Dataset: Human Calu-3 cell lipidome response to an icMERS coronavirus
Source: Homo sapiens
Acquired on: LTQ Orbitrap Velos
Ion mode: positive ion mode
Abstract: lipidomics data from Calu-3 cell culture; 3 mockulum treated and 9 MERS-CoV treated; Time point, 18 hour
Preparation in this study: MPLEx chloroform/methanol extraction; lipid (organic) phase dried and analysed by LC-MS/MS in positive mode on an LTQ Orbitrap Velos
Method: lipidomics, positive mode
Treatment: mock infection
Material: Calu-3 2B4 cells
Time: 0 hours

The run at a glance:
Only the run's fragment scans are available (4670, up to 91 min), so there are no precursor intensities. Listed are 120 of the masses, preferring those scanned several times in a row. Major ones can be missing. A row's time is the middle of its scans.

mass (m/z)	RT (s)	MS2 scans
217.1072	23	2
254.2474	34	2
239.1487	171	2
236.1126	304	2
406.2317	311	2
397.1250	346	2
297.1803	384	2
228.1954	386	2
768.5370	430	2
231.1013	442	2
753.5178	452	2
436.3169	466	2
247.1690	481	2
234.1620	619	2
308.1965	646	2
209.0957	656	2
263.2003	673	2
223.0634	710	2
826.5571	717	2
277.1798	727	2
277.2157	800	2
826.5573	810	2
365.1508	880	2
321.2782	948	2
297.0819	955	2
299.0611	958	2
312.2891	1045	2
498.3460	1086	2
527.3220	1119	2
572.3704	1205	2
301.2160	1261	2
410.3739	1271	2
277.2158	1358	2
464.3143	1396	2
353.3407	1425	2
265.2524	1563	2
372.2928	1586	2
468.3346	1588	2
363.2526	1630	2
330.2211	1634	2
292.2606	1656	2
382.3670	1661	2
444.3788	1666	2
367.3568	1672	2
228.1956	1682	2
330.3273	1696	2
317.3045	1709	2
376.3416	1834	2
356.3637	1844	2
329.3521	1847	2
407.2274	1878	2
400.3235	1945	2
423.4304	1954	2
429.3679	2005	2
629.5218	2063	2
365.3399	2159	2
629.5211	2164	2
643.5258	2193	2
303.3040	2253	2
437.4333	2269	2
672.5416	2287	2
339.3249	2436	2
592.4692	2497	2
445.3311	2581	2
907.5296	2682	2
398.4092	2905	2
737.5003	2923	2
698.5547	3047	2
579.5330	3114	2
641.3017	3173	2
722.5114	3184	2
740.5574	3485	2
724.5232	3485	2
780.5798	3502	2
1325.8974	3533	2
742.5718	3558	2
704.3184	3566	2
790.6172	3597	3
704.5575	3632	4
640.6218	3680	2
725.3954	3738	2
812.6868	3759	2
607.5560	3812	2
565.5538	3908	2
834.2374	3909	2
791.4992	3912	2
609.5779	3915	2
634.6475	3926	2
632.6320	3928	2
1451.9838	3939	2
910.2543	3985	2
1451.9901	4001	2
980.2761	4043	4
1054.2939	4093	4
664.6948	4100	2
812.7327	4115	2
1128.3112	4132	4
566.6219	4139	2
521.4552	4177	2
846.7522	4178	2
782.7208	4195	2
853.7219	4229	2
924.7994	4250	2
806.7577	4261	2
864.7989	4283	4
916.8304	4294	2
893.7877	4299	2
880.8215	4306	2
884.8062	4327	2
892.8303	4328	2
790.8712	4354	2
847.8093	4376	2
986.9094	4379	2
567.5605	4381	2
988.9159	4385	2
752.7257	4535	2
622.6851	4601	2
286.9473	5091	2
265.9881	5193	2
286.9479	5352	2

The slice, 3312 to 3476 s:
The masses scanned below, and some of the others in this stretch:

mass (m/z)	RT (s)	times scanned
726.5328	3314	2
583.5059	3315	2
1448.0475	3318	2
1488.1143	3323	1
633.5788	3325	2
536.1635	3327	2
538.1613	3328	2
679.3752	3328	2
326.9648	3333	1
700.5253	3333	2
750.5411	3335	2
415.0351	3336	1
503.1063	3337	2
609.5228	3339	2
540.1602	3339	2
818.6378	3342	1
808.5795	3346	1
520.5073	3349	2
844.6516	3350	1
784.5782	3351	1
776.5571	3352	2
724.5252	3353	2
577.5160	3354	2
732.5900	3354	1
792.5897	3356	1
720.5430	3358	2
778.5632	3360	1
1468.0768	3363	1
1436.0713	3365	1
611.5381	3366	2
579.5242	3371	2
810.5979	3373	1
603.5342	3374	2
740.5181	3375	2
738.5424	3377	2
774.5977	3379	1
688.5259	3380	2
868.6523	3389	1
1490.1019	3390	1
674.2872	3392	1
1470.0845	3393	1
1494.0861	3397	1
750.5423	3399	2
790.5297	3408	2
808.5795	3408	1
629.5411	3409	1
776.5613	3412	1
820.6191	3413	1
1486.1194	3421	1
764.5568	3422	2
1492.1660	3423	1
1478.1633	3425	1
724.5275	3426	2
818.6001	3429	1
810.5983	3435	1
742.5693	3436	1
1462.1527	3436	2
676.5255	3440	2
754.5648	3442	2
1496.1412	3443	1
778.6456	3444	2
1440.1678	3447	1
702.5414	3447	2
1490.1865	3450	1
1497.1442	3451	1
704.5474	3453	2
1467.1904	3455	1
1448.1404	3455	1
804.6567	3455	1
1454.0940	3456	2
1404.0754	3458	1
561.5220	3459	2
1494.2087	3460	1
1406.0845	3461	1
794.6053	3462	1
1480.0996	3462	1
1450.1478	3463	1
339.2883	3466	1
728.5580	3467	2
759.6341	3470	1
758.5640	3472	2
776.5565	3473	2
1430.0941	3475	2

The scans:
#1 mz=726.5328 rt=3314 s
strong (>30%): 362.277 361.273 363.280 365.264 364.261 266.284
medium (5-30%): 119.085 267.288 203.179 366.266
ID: Best ion formula, uncertain: C41H75NO7P+. The selected precursor is its M+2 isotope peak.

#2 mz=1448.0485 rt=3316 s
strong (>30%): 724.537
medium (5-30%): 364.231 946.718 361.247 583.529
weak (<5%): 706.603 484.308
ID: The ion is C82H149N2O14P2+. This ion alone may not settle the call. Much of the strong signal is not assigned to this ion.

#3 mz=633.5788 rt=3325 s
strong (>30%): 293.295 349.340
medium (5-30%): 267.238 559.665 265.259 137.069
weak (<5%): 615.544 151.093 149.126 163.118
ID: Best ion formula, uncertain: C41H77O4+. This scan alone may not settle the call. Much of the strong signal is not assigned to this ion.

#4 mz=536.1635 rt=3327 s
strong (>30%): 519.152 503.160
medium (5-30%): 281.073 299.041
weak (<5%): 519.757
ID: Reads as siloxane background ion. This scan alone may not settle the call.

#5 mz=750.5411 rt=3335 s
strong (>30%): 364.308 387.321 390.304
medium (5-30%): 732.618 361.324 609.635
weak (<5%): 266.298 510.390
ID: Best ion formula, uncertain: C43H77NO7P+. This scan alone may not settle the call.

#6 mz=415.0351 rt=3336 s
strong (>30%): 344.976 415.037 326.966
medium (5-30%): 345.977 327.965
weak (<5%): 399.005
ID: Reads as inorganic or metal-containing ion.

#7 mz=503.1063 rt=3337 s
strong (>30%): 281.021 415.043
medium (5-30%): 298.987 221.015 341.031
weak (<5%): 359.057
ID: Reads as siloxane background ion. This scan alone may not settle the call.

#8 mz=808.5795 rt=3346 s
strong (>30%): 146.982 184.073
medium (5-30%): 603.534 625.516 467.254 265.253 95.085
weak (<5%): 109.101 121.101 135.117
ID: Best ion formula, uncertain: C44H84NNaO8P+. This scan alone may not settle the call.
Peak assignments:
  m/z 467.254 C23H41NaO6P+
  m/z 265.253 C18H33O+
  m/z 146.982 C2H5NaO4P+
  m/z 121.101 C9H13+
  m/z 109.101 C8H13+
  m/z 95.085 C7H11+

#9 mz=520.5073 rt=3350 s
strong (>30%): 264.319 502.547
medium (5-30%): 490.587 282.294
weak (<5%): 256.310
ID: The ion is C34H66NO2+. This scan alone may not settle the call. Much of the strong signal is not assigned to this ion.

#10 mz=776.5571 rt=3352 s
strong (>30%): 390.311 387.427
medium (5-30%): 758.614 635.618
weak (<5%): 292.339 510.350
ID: A weak lead: PE 40:5, C45H80NO8P, [M+H-H2O]+. This scan alone may not settle the call.
Peak assignments:
  m/z 390.311 C21H45NO3P+

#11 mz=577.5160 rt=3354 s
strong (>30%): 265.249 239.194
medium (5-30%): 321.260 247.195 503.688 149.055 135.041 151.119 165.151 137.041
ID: Best ion formula, uncertain: C37H69O4+. This scan alone may not settle the call. Much of the strong signal is not assigned to this ion.

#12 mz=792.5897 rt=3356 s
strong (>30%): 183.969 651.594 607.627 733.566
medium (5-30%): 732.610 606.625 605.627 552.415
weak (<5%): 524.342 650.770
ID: Best ion formula, uncertain: C46H83NO7P+. This scan alone may not settle the call.

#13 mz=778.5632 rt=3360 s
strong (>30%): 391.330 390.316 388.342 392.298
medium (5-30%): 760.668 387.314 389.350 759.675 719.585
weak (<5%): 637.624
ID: Best ion formula, uncertain: C45H79NO7P+. The selected precursor is its M+2 isotope peak.

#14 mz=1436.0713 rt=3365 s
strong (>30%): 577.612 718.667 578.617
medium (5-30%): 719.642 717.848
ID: Best ion formula, uncertain: C78H153N2O16P2+. This ion alone may not settle the call. Much of the strong signal is not assigned to this ion.

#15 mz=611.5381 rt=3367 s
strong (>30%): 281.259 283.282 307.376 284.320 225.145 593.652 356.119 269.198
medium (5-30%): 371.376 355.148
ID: Unassigned.

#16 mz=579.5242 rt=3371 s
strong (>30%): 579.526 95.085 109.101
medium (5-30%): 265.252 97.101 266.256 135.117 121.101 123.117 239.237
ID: Fragments with one fitting formula: 135.117 C10H15+, 123.117 C9H15+, 121.101 C9H13+, 109.101 C8H13+, 97.101 C7H13+, 95.085 C7H11+. Formula candidates: C39H67N2O+, score 0.10.

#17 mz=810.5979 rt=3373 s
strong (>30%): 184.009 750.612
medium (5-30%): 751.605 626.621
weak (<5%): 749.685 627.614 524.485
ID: Best ion formula, uncertain: C46H85NO8P+. This scan alone may not settle the call.

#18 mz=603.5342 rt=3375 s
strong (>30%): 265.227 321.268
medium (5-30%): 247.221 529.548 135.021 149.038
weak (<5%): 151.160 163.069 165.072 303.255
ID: The ion is C39H71O4+. This scan alone may not settle the call. Much of the strong signal is not assigned to this ion.

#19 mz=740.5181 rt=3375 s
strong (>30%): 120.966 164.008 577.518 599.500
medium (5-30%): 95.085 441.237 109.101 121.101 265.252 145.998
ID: The ion is C39H76NNaO8P+.
Peak assignments:
  m/z 599.500 C37H68NaO4+
  m/z 441.237 C21H39NaO6P+
  m/z 265.252 C18H33O+
  m/z 164.008 C2H8NNaO4P+
  m/z 145.998 C2H6NNaO3P+
  m/z 121.101 C9H13+
  m/z 109.101 C8H13+
  m/z 95.085 C7H11+

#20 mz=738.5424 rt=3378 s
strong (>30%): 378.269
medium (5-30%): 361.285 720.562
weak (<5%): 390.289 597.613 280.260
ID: Best ion formula, uncertain: C42H77NO7P+. This scan alone may not settle the call.

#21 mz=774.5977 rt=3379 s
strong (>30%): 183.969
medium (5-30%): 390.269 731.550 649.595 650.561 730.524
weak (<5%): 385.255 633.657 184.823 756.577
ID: Best ion formula, uncertain: C43H85NO8P+. This scan alone may not settle the call. Much of the strong signal is not assigned to this ion.

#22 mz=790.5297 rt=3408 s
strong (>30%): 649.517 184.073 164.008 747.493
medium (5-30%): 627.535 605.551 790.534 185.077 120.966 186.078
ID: Best ion formula, uncertain: C43H78NNaO8P+.
Peak assignments:
  m/z 790.534 C43H78NNaO8P+ (precursor)
  m/z 747.493 C41H73NaO8P+ (C2H5N lost)
  m/z 627.535 C41H71O4+
  m/z 605.551 C39H73O4+
  m/z 164.008 C2H8NNaO4P+

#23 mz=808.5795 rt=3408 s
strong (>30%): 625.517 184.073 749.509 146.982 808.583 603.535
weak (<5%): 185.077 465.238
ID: Best ion formula, uncertain: C44H84NNaO8P+.
Peak assignments:
  m/z 808.583 C44H84NNaO8P+ (precursor)
  m/z 749.509 C41H75NaO8P+ (C3H9N lost)
  m/z 603.535 C39H71O4+
  m/z 146.982 C2H5NaO4P+

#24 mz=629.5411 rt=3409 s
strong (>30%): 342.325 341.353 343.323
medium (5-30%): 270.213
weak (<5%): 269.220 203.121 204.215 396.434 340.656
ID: Best ion formula, uncertain: C41H71O4+. The selected precursor is its M+2 isotope peak.

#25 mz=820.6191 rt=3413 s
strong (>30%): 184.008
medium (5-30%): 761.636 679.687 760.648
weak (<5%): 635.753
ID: Best ion formula, uncertain: C48H87NO7P+. This scan alone may not settle the call.

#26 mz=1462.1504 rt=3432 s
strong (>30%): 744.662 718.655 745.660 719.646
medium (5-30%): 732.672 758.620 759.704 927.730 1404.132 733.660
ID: Best ion formula, uncertain: C80H164N2NaO14P2+. This ion alone may not settle the call. Much of the strong signal is not assigned to this ion.

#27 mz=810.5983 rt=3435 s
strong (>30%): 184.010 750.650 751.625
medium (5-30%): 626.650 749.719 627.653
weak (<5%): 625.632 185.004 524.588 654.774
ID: Best ion formula, uncertain: C46H85NO8P+.

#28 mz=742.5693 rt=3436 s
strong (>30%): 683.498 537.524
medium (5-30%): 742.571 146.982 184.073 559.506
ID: Best ion formula, uncertain: C40H82NNaO7P+.
Peak assignments:
  m/z 742.571 C40H82NNaO7P+ (precursor)
  m/z 683.498 C37H73NaO7P+ (C3H9N lost)
  m/z 537.524 C35H69O3+
  m/z 146.982 C2H5NaO4P+

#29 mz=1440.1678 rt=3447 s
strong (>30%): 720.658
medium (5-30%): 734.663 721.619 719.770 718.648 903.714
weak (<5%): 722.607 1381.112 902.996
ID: The ion is C80H165N2O14P2+. This ion alone may not settle the call. Much of the strong signal is not assigned to this ion.

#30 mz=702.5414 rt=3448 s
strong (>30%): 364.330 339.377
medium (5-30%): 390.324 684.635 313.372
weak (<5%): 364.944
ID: The ion is C39H77NO7P+. This scan alone may not settle the call.

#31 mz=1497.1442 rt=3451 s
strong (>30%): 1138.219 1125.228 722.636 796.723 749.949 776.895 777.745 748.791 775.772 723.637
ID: Best ion formula, uncertain: C82H164NO17P2+. Much of the strong signal is not assigned to this ion.

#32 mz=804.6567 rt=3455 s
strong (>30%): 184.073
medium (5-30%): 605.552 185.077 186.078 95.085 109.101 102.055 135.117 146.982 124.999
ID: Fragments with one fitting formula: 135.117 C10H15+, 109.101 C8H13+, 102.055 C4H8NO2+, 95.085 C7H11+.

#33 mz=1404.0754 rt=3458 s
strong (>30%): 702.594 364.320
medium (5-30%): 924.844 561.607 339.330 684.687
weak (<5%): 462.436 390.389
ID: The ion is C78H153N2O14P2+. This ion alone may not settle the call. Much of the strong signal is not assigned to this ion.

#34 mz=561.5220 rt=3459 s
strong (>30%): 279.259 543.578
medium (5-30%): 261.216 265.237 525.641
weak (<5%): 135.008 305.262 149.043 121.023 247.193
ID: Best ion formula, uncertain: C37H69O3+. This scan alone may not settle the call. Much of the strong signal is not assigned to this ion.

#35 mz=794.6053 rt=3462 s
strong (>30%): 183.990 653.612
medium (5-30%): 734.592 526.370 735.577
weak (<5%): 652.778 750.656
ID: Best ion formula, uncertain: C46H85NO7P+. Much of the strong signal is not assigned to this ion.

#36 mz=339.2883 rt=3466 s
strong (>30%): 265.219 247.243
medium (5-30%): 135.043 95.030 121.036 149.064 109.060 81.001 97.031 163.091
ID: The ion is C21H39O3+. This scan alone may not settle the call.

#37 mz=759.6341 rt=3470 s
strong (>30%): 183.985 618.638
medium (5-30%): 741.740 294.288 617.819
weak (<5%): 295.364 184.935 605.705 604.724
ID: Best ion formula, uncertain: C43H88N2O6P+. This scan alone may not settle the call. Much of the strong signal is not assigned to this ion.

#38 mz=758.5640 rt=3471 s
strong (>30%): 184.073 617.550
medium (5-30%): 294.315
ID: Level 4: C42H81NO8P+.
Peak assignments:
  m/z 617.550 C40H73O4+
  m/z 294.315 C20H40N+
  m/z 184.073 C5H15NO4P+

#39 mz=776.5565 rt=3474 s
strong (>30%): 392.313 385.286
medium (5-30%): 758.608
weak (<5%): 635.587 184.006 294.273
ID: Best ion formula, uncertain: C45H79NO7P+. This scan alone may not settle the call.

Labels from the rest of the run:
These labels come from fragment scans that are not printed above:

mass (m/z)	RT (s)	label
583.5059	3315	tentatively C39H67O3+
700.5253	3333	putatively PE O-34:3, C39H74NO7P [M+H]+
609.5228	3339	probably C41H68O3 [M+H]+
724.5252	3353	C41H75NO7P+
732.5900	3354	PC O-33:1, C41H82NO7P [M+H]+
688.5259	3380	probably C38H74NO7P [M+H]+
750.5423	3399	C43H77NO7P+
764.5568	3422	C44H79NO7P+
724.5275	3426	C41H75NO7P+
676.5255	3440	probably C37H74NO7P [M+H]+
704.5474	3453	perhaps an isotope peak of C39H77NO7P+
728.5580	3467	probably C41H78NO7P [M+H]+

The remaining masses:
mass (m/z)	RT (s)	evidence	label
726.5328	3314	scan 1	perhaps an isotope peak of C41H75NO7P+
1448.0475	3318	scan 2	probably C82H149N2O14P2+ (the spectrum may be mixed)
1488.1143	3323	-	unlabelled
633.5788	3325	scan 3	tentatively C41H77O4+ (the spectrum may be mixed)
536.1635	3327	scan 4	probably a siloxane background ion
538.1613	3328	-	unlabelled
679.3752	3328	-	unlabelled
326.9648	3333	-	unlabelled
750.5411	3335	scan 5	tentatively C43H77NO7P+
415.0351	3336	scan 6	probably an inorganic or metal-containing ion
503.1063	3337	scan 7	probably a siloxane background ion
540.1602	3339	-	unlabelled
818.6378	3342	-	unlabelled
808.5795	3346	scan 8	tentatively C44H84NNaO8P+
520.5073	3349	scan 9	probably C34H66NO2+ (the spectrum may be mixed)
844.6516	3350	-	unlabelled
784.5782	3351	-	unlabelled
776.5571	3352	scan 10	tentatively PE 40:5, C45H80NO8P [M+H-H2O]+
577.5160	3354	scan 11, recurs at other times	tentatively C37H69O4+ (the spectrum may be mixed) (perhaps background, or a peak's tail)
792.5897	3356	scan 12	tentatively C46H83NO7P+
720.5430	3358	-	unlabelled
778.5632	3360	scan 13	perhaps an isotope peak of C45H79NO7P+
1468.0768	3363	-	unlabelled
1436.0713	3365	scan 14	tentatively C78H153N2O16P2+ (the spectrum may be mixed)
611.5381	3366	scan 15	unlabelled
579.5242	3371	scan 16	unlabelled
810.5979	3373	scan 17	tentatively C46H85NO8P+
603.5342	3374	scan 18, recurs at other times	probably C39H71O4+ (the spectrum may be mixed) (perhaps background, or a peak's tail)
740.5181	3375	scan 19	C39H76NNaO8P+
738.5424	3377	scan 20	tentatively C42H77NO7P+
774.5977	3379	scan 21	tentatively C43H85NO8P+ (the spectrum may be mixed)
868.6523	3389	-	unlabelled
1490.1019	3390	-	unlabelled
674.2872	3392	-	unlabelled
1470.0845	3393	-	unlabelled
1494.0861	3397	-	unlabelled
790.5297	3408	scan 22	tentatively C43H78NNaO8P+
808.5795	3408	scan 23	tentatively C44H84NNaO8P+
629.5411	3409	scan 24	perhaps an isotope peak of C41H71O4+
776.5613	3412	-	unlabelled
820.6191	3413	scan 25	tentatively C48H87NO7P+
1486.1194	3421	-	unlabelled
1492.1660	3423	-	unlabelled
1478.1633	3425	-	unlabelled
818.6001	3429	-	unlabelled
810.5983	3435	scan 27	tentatively C46H85NO8P+
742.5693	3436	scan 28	tentatively C40H82NNaO7P+
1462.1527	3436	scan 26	tentatively C80H164N2NaO14P2+ (the spectrum may be mixed)
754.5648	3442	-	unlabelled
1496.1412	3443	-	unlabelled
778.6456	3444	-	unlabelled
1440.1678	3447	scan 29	probably C80H165N2O14P2+ (the spectrum may be mixed)
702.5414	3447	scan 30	probably C39H77NO7P+
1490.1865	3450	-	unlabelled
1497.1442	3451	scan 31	tentatively C82H164NO17P2+ (the spectrum may be mixed)
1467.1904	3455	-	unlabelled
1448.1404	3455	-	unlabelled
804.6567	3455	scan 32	unlabelled
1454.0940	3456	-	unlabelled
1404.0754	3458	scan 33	probably C78H153N2O14P2+ (the spectrum may be mixed)
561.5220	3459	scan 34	tentatively C37H69O3+ (the spectrum may be mixed)
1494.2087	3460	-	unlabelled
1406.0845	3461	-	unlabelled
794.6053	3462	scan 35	tentatively C46H85NO7P+ (the spectrum may be mixed)
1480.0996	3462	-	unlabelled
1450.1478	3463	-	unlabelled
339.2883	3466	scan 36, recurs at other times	probably C21H39O3+ (perhaps background, or a peak's tail)
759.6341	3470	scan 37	tentatively C43H88N2O6P+ (the spectrum may be mixed)
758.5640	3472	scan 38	C42H81NO8P+
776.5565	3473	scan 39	tentatively C45H79NO7P+
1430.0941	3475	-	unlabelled